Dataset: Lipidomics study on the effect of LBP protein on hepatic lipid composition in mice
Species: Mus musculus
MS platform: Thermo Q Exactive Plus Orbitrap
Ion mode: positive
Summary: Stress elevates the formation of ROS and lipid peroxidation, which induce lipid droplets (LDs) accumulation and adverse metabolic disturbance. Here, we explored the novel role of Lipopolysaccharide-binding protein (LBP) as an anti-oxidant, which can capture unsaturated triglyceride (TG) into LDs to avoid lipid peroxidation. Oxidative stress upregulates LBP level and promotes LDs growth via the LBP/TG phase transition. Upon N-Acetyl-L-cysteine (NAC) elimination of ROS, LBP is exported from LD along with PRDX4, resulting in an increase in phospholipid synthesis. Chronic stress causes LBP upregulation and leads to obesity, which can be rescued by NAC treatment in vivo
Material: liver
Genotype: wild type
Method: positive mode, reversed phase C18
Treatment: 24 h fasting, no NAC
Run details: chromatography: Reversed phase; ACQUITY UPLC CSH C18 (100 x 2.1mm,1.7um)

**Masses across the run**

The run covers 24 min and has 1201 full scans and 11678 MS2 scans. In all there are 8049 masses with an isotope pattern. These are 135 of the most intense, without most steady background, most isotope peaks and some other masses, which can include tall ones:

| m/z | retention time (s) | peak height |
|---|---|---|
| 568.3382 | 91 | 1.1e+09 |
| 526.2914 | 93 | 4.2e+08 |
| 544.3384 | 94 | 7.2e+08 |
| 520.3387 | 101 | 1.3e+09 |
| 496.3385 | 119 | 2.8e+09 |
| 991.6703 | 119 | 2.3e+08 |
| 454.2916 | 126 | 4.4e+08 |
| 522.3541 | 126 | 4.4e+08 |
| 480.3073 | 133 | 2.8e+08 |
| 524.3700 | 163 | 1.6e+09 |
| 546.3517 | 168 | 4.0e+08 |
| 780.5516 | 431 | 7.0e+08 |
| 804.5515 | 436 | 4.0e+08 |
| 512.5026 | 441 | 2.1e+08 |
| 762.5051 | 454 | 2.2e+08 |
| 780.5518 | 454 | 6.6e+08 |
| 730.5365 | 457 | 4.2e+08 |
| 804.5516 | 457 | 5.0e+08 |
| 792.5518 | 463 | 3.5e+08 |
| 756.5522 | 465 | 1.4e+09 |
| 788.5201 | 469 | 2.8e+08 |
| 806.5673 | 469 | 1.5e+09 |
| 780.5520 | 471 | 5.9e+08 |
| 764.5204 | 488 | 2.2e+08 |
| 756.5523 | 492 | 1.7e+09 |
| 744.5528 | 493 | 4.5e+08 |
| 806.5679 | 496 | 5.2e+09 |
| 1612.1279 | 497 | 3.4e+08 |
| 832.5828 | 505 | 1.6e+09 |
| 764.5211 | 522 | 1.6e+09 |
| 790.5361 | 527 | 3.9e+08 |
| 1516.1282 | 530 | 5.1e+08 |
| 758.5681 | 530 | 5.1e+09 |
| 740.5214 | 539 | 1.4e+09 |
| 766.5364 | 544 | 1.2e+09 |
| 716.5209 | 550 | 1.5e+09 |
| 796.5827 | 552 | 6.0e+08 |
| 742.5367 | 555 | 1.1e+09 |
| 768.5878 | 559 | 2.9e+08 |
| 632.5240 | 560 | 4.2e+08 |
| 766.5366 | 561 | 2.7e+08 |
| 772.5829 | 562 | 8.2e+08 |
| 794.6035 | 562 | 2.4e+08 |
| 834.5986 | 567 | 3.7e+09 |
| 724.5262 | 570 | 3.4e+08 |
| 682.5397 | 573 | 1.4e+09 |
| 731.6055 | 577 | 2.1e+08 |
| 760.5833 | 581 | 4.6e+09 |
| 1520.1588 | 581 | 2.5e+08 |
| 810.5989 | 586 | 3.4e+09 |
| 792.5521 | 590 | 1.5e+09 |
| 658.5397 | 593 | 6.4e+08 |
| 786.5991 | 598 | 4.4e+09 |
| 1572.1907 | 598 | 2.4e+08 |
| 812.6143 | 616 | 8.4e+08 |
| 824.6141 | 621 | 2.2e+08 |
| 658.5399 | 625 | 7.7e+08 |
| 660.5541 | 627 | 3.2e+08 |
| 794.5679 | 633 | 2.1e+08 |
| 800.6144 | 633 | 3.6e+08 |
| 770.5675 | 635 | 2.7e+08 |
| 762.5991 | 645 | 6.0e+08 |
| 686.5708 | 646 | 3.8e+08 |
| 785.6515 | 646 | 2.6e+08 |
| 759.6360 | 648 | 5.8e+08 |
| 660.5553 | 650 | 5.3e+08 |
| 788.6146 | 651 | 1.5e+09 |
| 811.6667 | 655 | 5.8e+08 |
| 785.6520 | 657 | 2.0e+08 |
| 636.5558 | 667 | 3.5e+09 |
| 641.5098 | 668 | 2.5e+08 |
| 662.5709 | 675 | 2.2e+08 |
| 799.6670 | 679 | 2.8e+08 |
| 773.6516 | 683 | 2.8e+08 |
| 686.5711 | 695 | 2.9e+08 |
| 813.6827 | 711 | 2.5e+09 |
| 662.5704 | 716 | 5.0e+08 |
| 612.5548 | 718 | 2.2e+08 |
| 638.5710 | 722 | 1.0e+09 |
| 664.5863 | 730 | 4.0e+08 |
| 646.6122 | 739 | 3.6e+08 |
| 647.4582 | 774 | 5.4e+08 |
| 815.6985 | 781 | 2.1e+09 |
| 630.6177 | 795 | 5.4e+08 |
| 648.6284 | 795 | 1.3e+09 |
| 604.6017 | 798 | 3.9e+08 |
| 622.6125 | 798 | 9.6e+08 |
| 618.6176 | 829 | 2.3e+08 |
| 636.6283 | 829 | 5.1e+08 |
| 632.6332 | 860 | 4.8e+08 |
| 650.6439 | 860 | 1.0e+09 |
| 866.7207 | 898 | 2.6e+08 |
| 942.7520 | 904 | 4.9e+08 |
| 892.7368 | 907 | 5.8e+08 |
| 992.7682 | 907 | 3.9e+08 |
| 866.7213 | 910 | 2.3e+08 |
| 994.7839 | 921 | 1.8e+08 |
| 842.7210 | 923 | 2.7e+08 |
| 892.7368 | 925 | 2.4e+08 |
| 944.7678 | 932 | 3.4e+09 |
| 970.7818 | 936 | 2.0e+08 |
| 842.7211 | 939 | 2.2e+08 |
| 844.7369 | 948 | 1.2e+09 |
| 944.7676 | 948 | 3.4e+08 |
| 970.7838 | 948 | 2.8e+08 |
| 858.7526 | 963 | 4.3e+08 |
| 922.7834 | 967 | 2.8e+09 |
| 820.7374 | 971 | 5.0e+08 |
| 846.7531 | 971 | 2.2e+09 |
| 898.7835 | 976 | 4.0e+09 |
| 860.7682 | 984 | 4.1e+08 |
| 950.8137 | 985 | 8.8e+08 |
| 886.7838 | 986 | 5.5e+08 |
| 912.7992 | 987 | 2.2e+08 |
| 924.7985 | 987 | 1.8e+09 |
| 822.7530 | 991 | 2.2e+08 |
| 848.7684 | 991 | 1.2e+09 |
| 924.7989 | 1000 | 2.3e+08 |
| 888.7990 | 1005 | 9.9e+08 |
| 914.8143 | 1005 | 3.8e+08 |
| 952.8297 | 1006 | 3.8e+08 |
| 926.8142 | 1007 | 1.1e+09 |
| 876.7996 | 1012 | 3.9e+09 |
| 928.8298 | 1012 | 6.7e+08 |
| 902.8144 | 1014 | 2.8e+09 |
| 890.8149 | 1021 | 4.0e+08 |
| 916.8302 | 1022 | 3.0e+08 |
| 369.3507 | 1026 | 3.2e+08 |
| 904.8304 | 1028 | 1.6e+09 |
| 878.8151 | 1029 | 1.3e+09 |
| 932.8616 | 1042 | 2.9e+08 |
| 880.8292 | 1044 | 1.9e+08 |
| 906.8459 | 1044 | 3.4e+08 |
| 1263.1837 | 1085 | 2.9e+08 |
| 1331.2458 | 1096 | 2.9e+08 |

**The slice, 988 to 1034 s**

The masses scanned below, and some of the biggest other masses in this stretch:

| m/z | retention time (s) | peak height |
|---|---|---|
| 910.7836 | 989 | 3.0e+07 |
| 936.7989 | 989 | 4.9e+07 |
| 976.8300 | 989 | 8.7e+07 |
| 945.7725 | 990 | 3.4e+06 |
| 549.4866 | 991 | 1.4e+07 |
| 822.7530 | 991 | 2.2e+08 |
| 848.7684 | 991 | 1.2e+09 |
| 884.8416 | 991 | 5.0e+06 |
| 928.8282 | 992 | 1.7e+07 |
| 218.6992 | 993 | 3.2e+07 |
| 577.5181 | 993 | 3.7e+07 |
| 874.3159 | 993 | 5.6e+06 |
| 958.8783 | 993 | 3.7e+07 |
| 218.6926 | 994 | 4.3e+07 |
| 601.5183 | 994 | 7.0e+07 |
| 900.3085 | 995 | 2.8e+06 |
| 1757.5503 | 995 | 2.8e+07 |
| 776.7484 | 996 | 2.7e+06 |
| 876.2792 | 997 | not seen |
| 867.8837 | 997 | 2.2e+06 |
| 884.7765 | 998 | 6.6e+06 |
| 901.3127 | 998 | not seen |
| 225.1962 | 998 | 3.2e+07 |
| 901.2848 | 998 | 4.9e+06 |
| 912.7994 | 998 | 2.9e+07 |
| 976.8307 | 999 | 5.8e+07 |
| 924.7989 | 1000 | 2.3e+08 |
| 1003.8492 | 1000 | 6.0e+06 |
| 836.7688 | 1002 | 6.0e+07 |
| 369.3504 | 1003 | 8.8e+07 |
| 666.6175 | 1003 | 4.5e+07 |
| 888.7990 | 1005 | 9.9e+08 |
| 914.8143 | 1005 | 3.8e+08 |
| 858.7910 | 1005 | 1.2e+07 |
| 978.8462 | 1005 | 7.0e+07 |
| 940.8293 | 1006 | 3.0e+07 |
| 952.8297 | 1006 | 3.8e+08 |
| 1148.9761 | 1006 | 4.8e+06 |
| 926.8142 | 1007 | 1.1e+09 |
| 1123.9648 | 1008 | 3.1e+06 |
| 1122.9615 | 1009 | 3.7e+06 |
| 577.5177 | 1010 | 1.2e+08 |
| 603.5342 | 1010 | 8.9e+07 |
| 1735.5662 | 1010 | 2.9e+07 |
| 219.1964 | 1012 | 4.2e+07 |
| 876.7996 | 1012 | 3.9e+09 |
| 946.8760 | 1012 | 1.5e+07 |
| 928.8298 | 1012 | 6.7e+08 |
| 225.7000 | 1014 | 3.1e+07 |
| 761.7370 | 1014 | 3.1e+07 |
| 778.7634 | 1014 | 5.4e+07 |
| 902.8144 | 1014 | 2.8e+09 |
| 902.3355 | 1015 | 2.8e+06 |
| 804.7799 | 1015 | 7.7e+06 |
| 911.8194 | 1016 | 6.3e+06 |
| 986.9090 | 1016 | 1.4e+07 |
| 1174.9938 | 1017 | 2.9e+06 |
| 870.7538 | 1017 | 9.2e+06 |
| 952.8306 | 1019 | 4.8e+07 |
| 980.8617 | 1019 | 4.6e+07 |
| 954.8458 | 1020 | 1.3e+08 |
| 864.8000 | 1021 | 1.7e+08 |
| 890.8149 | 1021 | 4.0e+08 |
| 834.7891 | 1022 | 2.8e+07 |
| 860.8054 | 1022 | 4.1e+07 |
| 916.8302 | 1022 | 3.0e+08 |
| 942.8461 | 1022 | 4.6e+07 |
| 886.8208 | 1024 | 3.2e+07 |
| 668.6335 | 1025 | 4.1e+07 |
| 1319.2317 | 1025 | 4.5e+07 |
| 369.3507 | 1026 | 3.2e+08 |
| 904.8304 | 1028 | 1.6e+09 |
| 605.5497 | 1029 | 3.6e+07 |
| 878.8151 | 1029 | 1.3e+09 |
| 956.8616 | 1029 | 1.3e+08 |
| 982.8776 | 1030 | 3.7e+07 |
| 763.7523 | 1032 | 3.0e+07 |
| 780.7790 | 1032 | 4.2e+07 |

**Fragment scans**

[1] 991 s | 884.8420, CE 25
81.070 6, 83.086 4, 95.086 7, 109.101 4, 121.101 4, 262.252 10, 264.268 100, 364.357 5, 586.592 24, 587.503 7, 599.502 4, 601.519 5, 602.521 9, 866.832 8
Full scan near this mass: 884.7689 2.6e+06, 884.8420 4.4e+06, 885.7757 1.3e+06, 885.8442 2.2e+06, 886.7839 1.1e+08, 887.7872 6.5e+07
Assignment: By mass alone: 95.086 C7H11+, 81.070 C6H9+.

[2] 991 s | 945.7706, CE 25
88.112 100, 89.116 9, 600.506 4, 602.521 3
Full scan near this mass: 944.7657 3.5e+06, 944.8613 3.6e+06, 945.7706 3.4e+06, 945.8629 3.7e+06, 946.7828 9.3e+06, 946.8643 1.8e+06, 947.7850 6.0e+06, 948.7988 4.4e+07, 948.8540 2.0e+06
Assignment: Best ion formula, uncertain: C61H102NO6+. Confidence 0.84. Class: Glycerolipids. The selected precursor is its M+1 isotope peak. The spectrum may be mixed.

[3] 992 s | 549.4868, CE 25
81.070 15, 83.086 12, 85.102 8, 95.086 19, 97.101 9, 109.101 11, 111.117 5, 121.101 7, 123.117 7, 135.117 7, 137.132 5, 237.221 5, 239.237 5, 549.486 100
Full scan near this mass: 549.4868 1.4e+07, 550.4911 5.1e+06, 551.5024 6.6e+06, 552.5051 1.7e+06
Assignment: Composition C35H65O4+; not identified further. Confidence 1.00. Class: Glycerolipids.
Peak formulas, by exact mass: 81.070 C6H9+ | 83.086 C6H11+ | 85.102 C6H13+ | 95.086 C7H11+ | 97.101 C7H13+ | 109.101 C8H13+ | 111.117 C8H15+ | 121.101 C9H13+ | 123.117 C9H15+ | 135.117 C10H15+ | 137.132 C10H17+ | 237.221 C16H29O+ | 239.237 C16H31O+ | 549.486 C35H65O4+ (precursor)

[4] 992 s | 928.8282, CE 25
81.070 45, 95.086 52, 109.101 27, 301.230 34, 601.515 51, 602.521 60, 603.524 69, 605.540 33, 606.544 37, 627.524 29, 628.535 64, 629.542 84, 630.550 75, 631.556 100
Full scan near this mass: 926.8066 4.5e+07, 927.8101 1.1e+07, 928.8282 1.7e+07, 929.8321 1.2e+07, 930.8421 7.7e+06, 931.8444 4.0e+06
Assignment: Composition C59H110NO6+; not identified further. Confidence 0.93. Class: Glycerolipids.
Peak formulas, by exact mass: 81.070 C6H9+ | 95.086 C7H11+ | 109.101 C8H13+ | 603.524 C38H69NO4+• | 605.540 C38H71NO4+• | 627.524 C40H69NO4+• | 629.542 C40H71NO4+• | 631.556 C40H73NO4+•

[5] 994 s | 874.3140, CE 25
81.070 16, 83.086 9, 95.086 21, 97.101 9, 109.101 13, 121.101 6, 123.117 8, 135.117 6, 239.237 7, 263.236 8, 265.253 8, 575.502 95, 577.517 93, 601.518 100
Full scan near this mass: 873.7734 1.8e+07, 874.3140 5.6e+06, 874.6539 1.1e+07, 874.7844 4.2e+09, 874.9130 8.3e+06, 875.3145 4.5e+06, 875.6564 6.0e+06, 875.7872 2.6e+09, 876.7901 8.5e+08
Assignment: By mass alone: 135.117 C10H15+, 123.117 C9H15+, 121.101 C9H13+, 109.101 C8H13+, 97.101 C7H13+, 95.086 C7H11+, 83.086 C6H11+, 81.070 C6H9+. The spectrum may be mixed.

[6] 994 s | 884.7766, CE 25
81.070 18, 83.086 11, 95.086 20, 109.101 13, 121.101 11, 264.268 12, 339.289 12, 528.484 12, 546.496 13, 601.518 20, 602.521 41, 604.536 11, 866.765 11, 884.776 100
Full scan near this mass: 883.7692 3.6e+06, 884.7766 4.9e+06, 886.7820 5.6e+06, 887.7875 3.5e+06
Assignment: Best ion formula, uncertain: C55H104NaO6+. Confidence 0.85. Class: Glycerolipids. The selected precursor is its M+1 isotope peak.

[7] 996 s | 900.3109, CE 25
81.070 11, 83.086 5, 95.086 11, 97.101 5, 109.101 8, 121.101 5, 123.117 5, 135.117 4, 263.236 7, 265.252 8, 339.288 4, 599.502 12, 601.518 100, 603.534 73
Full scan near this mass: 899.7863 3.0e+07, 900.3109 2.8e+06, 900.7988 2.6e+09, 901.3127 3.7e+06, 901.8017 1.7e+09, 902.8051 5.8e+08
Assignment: By mass alone: 121.101 C9H13+, 109.101 C8H13+, 95.086 C7H11+, 81.070 C6H9+. The spectrum may be mixed.

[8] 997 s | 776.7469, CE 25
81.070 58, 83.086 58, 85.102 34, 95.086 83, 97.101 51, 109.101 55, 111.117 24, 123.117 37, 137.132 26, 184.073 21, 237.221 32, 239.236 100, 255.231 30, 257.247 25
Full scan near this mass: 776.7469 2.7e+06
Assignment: C50H98NO4+; most likely C50H94O4 as [M+NH4]+. No structure assigned. Confidence 0.71.
Peak formulas, by exact mass: 81.070 C6H9+ | 83.086 C6H11+ | 85.102 C6H13+ | 95.086 C7H11+ | 97.101 C7H13+ | 109.101 C8H13+ | 111.117 C8H15+ | 123.117 C9H15+ | 137.132 C10H17+ | 237.221 C16H29O+ | 239.236 C16H31O+

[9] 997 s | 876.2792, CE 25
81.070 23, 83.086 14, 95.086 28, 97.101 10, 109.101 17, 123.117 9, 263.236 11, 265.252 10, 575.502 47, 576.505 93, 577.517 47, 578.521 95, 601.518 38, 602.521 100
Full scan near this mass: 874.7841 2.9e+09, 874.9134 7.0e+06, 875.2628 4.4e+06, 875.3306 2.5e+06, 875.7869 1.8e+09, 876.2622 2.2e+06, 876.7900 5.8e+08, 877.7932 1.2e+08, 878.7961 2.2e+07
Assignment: By mass alone: 123.117 C9H15+, 109.101 C8H13+, 97.101 C7H13+, 95.086 C7H11+, 83.086 C6H11+, 81.070 C6H9+.

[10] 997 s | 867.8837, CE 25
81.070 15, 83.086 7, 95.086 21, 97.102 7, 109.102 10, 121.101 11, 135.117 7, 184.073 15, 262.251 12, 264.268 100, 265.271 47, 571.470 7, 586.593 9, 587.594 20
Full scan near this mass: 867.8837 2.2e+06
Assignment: By mass alone: 135.117 C10H15+, 121.101 C9H13+, 109.102 C8H13+, 97.102 C7H13+, 95.086 C7H11+, 83.086 C6H11+, 81.070 C6H9+.

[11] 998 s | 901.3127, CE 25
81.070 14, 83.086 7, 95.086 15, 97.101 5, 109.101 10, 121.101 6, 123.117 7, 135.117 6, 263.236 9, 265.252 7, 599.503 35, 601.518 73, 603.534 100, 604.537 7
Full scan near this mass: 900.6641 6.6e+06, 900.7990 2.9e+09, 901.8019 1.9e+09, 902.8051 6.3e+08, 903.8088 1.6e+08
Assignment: By mass alone: 135.117 C10H15+, 123.117 C9H15+, 121.101 C9H13+, 109.101 C8H13+, 97.101 C7H13+, 95.086 C7H11+, 83.086 C6H11+, 81.070 C6H9+.

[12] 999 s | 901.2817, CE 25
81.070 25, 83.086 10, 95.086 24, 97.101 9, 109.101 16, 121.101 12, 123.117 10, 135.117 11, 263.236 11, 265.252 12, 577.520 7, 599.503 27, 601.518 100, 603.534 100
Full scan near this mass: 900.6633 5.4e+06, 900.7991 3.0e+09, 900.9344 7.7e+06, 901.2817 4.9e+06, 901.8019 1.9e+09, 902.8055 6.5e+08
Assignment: By mass alone: 135.117 C10H15+, 123.117 C9H15+, 121.101 C9H13+, 109.101 C8H13+, 97.101 C7H13+, 95.086 C7H11+, 83.086 C6H11+, 81.070 C6H9+. The spectrum may be mixed.

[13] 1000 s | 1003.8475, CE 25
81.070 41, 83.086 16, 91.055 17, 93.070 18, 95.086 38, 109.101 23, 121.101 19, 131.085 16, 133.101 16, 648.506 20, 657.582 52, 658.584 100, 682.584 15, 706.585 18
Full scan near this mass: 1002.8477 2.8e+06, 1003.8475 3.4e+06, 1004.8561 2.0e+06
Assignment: Composition C65H112NO6+; not identified further. Confidence 0.96. Class: Glycerolipids. The selected precursor is its M+1 isotope peak.

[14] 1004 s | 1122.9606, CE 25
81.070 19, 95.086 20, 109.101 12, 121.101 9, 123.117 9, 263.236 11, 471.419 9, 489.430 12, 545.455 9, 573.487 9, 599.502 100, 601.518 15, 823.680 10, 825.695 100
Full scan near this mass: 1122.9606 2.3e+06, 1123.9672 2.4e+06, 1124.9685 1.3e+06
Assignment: By mass alone: 123.117 C9H15+, 121.101 C9H13+, 109.101 C8H13+, 95.086 C7H11+, 81.070 C6H9+.

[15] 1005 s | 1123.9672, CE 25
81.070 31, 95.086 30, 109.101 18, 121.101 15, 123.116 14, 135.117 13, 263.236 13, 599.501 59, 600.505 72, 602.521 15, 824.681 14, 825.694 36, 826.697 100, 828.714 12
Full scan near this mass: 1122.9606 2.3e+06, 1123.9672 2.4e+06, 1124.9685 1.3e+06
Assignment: By mass alone: 135.117 C10H15+, 123.116 C9H15+, 121.101 C9H13+, 109.101 C8H13+, 95.086 C7H11+, 81.070 C6H9+.

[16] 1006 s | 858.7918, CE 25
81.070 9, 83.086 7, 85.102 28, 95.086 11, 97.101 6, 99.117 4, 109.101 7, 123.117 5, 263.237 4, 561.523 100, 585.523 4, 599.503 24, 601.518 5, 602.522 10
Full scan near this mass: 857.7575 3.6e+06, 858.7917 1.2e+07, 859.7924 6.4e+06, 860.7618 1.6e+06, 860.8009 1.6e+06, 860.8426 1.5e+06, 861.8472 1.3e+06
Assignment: Best ion formula, uncertain: C55H104NO5+. Confidence 0.69.
Peak formulas, by exact mass: 81.070 C6H9+ | 83.086 C6H11+ | 85.102 C6H13+ | 95.086 C7H11+ | 97.101 C7H13+ | 109.101 C8H13+ | 123.117 C9H15+ | 263.237 C18H31O+ | 561.523 C37H69O3+ | 585.523 C39H69O3+ | 601.518 C39H69O4+

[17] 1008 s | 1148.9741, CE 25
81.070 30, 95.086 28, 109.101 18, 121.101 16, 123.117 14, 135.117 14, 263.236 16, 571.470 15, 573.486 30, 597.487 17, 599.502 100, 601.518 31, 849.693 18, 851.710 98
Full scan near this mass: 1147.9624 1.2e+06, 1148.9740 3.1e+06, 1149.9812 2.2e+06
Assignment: By mass alone: 135.117 C10H15+, 123.117 C9H15+, 121.101 C9H13+, 109.101 C8H13+, 95.086 C7H11+, 81.070 C6H9+.

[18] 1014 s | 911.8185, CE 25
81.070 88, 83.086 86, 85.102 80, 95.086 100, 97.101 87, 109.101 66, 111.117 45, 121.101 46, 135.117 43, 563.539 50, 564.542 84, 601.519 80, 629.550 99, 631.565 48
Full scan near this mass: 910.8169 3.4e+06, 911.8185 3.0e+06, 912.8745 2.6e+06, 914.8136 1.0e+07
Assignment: Best ion formula, uncertain: C59H108NO5+.

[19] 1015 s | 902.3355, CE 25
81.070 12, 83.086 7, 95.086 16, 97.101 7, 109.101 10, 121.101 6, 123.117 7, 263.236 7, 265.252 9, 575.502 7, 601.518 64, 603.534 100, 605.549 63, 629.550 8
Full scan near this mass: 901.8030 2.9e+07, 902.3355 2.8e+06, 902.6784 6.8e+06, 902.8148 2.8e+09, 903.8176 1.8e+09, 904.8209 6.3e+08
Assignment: By mass alone: 123.117 C9H15+, 121.101 C9H13+, 109.101 C8H13+, 97.101 C7H13+, 95.086 C7H11+, 83.086 C6H11+, 81.070 C6H9+. The spectrum may be mixed.

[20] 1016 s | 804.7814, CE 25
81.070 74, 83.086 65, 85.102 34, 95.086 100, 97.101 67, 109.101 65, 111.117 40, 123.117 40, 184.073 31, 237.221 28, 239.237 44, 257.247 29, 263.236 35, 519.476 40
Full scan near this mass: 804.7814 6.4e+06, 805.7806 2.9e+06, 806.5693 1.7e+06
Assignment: By mass alone: 123.117 C9H15+, 111.117 C8H15+, 109.101 C8H13+, 97.101 C7H13+, 95.086 C7H11+, 85.102 C6H13+, 83.086 C6H11+, 81.070 C6H9+.

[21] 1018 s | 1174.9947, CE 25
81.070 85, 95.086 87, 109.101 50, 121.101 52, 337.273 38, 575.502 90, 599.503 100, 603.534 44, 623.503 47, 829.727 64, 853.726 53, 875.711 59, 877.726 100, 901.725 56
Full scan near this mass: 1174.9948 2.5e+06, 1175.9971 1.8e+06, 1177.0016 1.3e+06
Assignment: By mass alone: 121.101 C9H13+, 109.101 C8H13+, 95.086 C7H11+, 81.070 C6H9+.

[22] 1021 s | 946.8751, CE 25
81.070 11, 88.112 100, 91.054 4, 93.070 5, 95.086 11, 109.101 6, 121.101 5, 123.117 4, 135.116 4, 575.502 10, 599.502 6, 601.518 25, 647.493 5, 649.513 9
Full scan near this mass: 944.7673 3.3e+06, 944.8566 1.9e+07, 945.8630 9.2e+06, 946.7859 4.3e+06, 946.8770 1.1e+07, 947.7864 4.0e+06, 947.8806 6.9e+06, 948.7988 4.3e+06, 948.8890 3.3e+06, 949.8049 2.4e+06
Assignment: Best ion formula, uncertain: C60H116NO6+. A better scan would help confirm this. Confidence 0.77.
Peak formulas, by exact mass: 81.070 C6H9+ | 91.054 C7H7+ | 93.070 C7H9+ | 95.086 C7H11+ | 109.101 C8H13+ | 121.101 C9H13+ | 123.117 C9H15+ | 135.116 C10H15+ | 575.502 C37H67O4+

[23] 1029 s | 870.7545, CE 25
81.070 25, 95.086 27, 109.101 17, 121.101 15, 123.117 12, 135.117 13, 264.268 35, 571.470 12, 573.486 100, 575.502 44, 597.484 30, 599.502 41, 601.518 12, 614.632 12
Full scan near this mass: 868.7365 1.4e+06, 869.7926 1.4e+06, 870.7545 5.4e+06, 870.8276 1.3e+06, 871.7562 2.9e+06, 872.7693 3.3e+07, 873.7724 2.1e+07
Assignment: Composition C55H100NO6+; not identified further. Confidence 0.99. Class: Glycerolipids.
Peak formulas, by exact mass: 81.070 C6H9+ | 95.086 C7H11+ | 109.101 C8H13+ | 121.101 C9H13+ | 123.117 C9H15+ | 135.117 C10H15+ | 264.268 C18H34N+ | 573.486 C37H65O4+ | 575.502 C37H67O4+ | 599.502 C39H67O4+ | 601.518 C39H69O4+

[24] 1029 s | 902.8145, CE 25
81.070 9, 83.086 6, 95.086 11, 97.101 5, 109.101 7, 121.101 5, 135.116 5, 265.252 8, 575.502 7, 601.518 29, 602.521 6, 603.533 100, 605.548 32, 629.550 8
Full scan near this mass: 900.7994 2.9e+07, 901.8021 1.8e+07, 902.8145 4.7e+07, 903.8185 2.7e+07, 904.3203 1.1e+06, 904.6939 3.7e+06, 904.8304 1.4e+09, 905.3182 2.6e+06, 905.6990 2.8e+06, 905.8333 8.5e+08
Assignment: Level 3: TG 54:3 | C57H104O6 | [M+NH4]+.
Peak formulas, by exact mass: 81.070 C6H9+ | 83.086 C6H11+ | 95.086 C7H11+ | 97.101 C7H13+ | 109.101 C8H13+ | 121.101 C9H13+ | 135.116 C10H15+ | 575.502 C37H67O4+ | 601.518 C39H69O4+ | 603.533 C39H71O4+ | 629.550 C41H73O4+

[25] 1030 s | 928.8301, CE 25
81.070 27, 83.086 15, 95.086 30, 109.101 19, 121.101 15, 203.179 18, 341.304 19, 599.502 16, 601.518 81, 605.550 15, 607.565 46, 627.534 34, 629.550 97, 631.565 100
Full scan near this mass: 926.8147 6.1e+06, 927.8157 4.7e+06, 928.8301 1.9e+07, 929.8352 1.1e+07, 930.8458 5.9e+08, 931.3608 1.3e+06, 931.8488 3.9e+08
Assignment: Lipid: TG 56:4 (C59H106O6, [M+NH4]+). Sum composition; the individual chains are not resolved.
Peak formulas, by exact mass: 81.070 C6H9+ | 83.086 C6H11+ | 95.086 C7H11+ | 109.101 C8H13+ | 121.101 C9H13+ | 203.179 C15H23+ | 599.502 C39H67O4+ | 601.518 C39H69O4+ | 605.550 C39H73O4+ | 607.565 C39H75O4+ | 627.534 C41H71O4+ | 629.550 C41H73O4+ | 631.565 C41H75O4+

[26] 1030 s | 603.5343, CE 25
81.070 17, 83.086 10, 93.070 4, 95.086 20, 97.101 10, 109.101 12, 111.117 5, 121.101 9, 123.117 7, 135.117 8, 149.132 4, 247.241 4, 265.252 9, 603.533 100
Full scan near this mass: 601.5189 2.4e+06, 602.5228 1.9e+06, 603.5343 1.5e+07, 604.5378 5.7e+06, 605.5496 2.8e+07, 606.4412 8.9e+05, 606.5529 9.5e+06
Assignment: Composition C39H71O4+; not identified further. Confidence 1.00. Class: Glycerolipids.
Peak formulas, by exact mass: 81.070 C6H9+ | 83.086 C6H11+ | 93.070 C7H9+ | 95.086 C7H11+ | 97.101 C7H13+ | 109.101 C8H13+ | 111.117 C8H15+ | 121.101 C9H13+ | 123.117 C9H15+ | 135.117 C10H15+ | 149.132 C11H17+ | 603.533 C39H71O4+ (precursor)

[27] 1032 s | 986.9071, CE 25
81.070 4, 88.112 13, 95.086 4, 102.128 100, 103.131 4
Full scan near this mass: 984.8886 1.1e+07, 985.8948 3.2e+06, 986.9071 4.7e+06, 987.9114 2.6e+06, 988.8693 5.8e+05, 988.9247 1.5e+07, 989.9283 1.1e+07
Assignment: Composition C63H120NO6+; not identified further. Confidence 0.95. Class: Glycerolipids.
Peak formulas, by exact mass: 95.086 C7H11+

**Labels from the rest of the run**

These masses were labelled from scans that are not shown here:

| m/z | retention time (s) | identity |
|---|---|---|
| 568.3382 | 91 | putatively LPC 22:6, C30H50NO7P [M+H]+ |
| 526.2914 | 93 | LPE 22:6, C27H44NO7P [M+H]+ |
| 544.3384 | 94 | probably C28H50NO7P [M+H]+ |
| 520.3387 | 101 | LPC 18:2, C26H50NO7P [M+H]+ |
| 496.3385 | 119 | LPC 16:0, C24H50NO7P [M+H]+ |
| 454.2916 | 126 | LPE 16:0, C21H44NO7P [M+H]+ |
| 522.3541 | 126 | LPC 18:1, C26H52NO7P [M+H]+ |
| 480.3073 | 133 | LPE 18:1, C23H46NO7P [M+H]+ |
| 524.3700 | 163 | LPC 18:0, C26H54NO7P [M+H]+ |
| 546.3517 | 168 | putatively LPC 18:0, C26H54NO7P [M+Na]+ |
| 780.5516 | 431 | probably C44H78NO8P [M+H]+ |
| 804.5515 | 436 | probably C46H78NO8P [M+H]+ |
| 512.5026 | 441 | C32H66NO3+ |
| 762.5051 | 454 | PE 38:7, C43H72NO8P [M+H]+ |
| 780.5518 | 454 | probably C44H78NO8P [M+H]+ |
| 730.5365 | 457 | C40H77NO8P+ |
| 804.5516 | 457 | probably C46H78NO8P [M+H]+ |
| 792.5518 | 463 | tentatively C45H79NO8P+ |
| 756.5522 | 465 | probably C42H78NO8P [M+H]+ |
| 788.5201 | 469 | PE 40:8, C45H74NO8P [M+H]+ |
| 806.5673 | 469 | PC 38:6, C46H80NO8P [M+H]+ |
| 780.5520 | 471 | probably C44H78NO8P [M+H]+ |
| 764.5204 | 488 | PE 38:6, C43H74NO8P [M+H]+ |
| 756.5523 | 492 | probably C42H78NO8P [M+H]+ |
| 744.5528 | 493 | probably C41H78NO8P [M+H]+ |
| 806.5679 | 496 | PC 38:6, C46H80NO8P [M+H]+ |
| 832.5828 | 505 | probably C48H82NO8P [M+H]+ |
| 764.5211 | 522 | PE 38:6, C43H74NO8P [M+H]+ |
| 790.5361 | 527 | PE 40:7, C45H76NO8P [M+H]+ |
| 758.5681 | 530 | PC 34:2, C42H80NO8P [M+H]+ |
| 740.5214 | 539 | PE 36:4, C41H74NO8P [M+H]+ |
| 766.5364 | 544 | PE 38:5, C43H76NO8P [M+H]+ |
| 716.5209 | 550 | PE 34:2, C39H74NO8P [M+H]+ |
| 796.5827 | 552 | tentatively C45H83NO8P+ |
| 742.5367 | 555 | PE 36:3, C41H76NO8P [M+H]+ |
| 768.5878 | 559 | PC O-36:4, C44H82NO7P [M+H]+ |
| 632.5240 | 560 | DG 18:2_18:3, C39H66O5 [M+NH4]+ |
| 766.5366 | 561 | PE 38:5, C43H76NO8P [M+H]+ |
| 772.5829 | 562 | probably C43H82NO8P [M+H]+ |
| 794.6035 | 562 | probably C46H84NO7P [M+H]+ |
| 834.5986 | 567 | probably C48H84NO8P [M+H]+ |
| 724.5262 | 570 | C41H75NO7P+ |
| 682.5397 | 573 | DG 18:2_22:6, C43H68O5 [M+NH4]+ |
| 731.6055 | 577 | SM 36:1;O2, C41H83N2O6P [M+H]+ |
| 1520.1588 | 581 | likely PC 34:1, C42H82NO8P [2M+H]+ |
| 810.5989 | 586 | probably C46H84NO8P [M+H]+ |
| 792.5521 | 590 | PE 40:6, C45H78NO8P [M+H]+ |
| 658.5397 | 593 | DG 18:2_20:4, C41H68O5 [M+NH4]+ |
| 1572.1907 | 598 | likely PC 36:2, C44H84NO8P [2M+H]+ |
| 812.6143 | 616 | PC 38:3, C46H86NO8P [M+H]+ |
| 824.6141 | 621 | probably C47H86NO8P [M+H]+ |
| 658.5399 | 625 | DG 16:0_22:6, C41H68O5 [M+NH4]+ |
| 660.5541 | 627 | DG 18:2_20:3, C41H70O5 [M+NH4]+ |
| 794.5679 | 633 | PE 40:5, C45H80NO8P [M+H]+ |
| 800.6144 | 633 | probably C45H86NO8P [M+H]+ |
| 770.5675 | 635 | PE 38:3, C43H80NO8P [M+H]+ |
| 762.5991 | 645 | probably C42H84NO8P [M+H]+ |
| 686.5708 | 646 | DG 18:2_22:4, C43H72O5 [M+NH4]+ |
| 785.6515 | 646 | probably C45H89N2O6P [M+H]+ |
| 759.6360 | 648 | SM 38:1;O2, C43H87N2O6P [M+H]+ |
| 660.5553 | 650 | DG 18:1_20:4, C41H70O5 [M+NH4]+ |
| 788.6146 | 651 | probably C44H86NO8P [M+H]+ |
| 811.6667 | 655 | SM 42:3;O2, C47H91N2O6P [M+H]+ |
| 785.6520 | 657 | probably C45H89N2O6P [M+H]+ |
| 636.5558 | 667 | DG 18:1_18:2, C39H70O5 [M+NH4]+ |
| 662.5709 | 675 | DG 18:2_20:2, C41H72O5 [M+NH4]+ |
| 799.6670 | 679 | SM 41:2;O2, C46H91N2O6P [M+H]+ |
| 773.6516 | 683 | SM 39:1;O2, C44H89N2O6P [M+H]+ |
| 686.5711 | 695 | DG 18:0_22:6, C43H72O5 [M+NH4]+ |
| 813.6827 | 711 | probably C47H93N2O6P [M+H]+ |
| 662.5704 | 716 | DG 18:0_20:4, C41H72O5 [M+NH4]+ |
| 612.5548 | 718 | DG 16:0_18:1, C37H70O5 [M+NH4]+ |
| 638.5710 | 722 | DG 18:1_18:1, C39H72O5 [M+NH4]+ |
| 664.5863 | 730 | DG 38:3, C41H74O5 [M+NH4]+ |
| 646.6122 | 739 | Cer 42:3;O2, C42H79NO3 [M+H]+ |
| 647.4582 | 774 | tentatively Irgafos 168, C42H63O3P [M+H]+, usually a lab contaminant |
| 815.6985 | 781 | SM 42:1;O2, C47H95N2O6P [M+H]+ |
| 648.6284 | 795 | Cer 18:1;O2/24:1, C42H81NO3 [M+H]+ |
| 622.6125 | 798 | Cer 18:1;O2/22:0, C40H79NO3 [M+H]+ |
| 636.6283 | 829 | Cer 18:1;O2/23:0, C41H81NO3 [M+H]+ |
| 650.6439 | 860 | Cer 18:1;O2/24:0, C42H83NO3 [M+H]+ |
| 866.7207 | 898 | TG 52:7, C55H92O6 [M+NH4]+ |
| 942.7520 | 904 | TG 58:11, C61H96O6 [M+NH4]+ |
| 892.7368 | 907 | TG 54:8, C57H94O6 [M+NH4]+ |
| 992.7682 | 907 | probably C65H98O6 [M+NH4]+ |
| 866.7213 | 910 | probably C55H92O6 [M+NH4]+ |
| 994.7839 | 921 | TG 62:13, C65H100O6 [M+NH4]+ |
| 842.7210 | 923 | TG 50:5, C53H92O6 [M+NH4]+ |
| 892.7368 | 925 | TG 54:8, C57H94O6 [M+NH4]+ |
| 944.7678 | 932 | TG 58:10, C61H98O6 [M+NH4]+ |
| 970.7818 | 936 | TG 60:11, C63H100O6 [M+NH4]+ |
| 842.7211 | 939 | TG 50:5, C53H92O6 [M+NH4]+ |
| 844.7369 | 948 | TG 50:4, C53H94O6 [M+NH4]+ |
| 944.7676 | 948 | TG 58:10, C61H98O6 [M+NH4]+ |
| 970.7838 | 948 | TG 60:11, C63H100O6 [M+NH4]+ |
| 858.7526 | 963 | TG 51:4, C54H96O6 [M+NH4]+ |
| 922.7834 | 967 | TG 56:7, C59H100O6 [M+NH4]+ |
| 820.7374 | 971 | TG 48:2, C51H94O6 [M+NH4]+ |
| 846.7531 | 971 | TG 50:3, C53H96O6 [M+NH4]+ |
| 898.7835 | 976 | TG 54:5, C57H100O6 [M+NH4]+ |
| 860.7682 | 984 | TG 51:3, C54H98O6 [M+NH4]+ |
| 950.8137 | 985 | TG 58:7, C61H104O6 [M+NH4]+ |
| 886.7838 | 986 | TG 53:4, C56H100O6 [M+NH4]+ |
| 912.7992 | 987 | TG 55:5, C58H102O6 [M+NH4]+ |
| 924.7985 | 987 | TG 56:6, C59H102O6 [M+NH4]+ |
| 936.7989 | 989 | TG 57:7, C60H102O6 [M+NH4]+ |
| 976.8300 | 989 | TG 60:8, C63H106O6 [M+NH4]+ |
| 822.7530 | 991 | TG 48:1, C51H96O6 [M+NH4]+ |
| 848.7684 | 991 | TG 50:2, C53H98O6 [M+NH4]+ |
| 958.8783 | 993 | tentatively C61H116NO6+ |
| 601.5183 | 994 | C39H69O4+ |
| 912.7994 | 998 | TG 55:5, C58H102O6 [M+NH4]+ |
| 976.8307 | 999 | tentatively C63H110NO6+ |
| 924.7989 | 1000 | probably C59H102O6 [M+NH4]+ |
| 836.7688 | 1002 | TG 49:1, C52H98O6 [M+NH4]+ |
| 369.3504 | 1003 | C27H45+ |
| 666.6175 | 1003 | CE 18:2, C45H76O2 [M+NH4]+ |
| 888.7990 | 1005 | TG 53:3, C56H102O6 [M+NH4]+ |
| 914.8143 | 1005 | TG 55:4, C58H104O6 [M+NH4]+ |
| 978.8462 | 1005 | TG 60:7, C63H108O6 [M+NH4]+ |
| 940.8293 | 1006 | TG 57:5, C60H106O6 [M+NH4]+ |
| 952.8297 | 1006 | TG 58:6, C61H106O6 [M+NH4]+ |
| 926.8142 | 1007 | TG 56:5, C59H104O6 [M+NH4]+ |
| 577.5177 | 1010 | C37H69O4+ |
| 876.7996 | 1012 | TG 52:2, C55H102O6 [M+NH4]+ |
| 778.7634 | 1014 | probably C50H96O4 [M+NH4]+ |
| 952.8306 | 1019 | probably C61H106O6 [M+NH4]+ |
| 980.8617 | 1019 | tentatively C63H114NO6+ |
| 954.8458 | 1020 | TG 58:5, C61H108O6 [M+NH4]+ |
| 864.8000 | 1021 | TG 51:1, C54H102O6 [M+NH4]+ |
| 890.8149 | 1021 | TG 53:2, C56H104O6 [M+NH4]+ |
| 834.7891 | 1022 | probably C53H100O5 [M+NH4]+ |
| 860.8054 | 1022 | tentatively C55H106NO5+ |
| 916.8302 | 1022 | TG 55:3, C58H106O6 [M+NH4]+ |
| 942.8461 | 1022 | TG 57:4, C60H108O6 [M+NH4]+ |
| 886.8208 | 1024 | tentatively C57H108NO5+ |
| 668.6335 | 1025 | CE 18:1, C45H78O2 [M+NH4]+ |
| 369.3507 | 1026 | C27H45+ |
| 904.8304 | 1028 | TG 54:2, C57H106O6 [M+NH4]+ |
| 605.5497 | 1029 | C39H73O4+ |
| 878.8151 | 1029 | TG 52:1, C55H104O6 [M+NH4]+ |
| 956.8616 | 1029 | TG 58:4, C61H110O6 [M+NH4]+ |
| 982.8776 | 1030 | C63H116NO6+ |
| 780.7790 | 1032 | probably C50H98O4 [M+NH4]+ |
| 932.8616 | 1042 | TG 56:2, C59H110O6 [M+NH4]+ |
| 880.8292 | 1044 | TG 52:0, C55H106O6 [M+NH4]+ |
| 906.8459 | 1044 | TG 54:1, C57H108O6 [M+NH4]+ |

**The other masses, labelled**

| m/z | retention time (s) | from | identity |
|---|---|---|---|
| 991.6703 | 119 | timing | probably [2M+H]+ of the molecule that gives 496.3385 (LPC 16:0) |
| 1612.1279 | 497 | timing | probably [2M+H]+ of the molecule that gives 806.5679 (PC 38:6) |
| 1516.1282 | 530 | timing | probably [2M+H]+ of the molecule that gives 758.5681 (PC 34:2) |
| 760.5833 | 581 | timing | probably [M+H]+ of the molecule that gives 1520.1588 (likely PC 34:1) |
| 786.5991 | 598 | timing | probably [M+H]+ of the molecule that gives 1572.1907 (likely PC 36:2) |
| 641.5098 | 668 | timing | probably [M+Na]+ of the molecule that gives 636.5558 (DG 18:1_18:2) |
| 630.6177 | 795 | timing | probably [M+H-H2O]+ of the molecule that gives 648.6284 (Cer 18:1;O2/24:1) |
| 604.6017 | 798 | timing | probably [M+H-H2O]+ of the molecule that gives 622.6125 (Cer 18:1;O2/22:0) |
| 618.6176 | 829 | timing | probably [M+H-H2O]+ of the molecule that gives 636.6283 (Cer 18:1;O2/23:0) |
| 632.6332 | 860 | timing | probably [M+H-H2O]+ of the molecule that gives 650.6439 (Cer 18:1;O2/24:0) |
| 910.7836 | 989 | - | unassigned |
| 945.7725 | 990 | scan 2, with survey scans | probably an isotope peak of 944.7678 |
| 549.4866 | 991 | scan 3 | C35H65O4+ |
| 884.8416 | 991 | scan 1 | unassigned |
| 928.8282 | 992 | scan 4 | C59H110NO6+ |
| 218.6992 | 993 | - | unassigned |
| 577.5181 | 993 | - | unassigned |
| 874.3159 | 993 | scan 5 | unassigned |
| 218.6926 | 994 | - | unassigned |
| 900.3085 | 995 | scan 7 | unassigned |
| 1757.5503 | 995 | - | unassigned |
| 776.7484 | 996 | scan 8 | probably C50H94O4 [M+NH4]+ |
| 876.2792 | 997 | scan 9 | unassigned |
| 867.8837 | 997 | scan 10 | unassigned |
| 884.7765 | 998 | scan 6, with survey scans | probably an isotope peak of 883.7728 |
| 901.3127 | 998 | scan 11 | unassigned |
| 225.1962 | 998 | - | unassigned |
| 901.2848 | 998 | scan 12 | unassigned |
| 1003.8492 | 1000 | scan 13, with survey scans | probably an isotope peak of 1002.8477 |
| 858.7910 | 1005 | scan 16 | tentatively C55H104NO5+ |
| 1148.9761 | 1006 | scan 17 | unassigned |
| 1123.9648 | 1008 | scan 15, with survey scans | probably an isotope peak of 1122.9615 |
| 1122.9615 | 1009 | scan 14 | unassigned |
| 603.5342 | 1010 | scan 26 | C39H71O4+ |
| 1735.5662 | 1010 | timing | probably [2M+NH4]+ of the molecule that gives 876.7996 (TG 52:2) |
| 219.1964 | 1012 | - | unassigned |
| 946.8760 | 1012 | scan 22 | tentatively C60H116NO6+ |
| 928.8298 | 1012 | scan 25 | TG 56:4, C59H106O6 [M+NH4]+ |
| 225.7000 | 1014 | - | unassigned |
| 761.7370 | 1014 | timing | probably [M+H]+ of the molecule that gives 778.7634 (C50H96O4) |
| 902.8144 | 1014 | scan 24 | TG 54:3, C57H104O6 [M+NH4]+ |
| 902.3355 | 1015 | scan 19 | unassigned |
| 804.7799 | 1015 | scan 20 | unassigned |
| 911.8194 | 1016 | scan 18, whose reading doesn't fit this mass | unassigned |
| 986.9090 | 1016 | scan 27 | C63H120NO6+ |
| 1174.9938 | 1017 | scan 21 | unassigned |
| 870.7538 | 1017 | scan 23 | C55H100NO6+ |
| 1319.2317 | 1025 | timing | probably [2M+NH4]+ of the molecule that gives 668.6335 (CE 18:1) |
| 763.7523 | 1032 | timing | probably [M+H]+ of the molecule that gives 780.7790 (C50H98O4) |
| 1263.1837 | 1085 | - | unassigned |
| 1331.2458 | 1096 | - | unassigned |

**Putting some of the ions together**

- At 119 s, 2 masses probably come from one molecule, LPC 16:0 (C24H50NO7P): 496.3385 [M+H]+ and 991.6703 [2M+H]+.
- At 496 s, 2 masses probably come from one molecule, PC 38:6 (C46H80NO8P): 806.5679 [M+H]+ and 1612.1279 [2M+H]+.
- At 530 s, 2 masses probably come from one molecule, PC 34:2 (C42H80NO8P): 758.5681 [M+H]+ and 1516.1282 [2M+H]+.
- At 581 s, 2 masses probably come from one molecule, likely PC 34:1 (C42H82NO8P): 1520.1588 [2M+H]+ and 760.5833 [M+H]+.
- At 598 s, 2 masses probably come from one molecule, likely PC 36:2 (C44H84NO8P): 1572.1907 [2M+H]+ and 786.5991 [M+H]+.
- At 667 s, 2 masses probably come from one molecule, DG 18:1_18:2 (C39H70O5): 636.5558 [M+NH4]+ and 641.5098 [M+Na]+.
- At 795 s, 2 masses probably come from one molecule, Cer 18:1;O2/24:1 (C42H81NO3): 648.6284 [M+H]+ and 630.6177 [M+H-H2O]+.
- At 798 s, 2 masses probably come from one molecule, Cer 18:1;O2/22:0 (C40H79NO3): 622.6125 [M+H]+ and 604.6017 [M+H-H2O]+.
- At 829 s, 2 masses probably come from one molecule, Cer 18:1;O2/23:0 (C41H81NO3): 636.6283 [M+H]+ and 618.6176 [M+H-H2O]+.
- At 860 s, 2 masses probably come from one molecule, Cer 18:1;O2/24:0 (C42H83NO3): 650.6439 [M+H]+ and 632.6332 [M+H-H2O]+.
- At 1012 s, 2 masses probably come from one molecule, TG 52:2 (C55H102O6): 876.7996 [M+NH4]+ and 1735.5662 [2M+NH4]+.
- At 1014 s, 2 masses probably come from one molecule, C50H96O4: 778.7634 [M+NH4]+ and 761.7370 [M+H]+.
- At 1025 s, 2 masses probably come from one molecule, CE 18:1 (C45H78O2): 668.6335 [M+NH4]+ and 1319.2317 [2M+NH4]+.
- At 1032 s, 2 masses probably come from one molecule, C50H98O4: 780.7790 [M+NH4]+ and 763.7523 [M+H]+.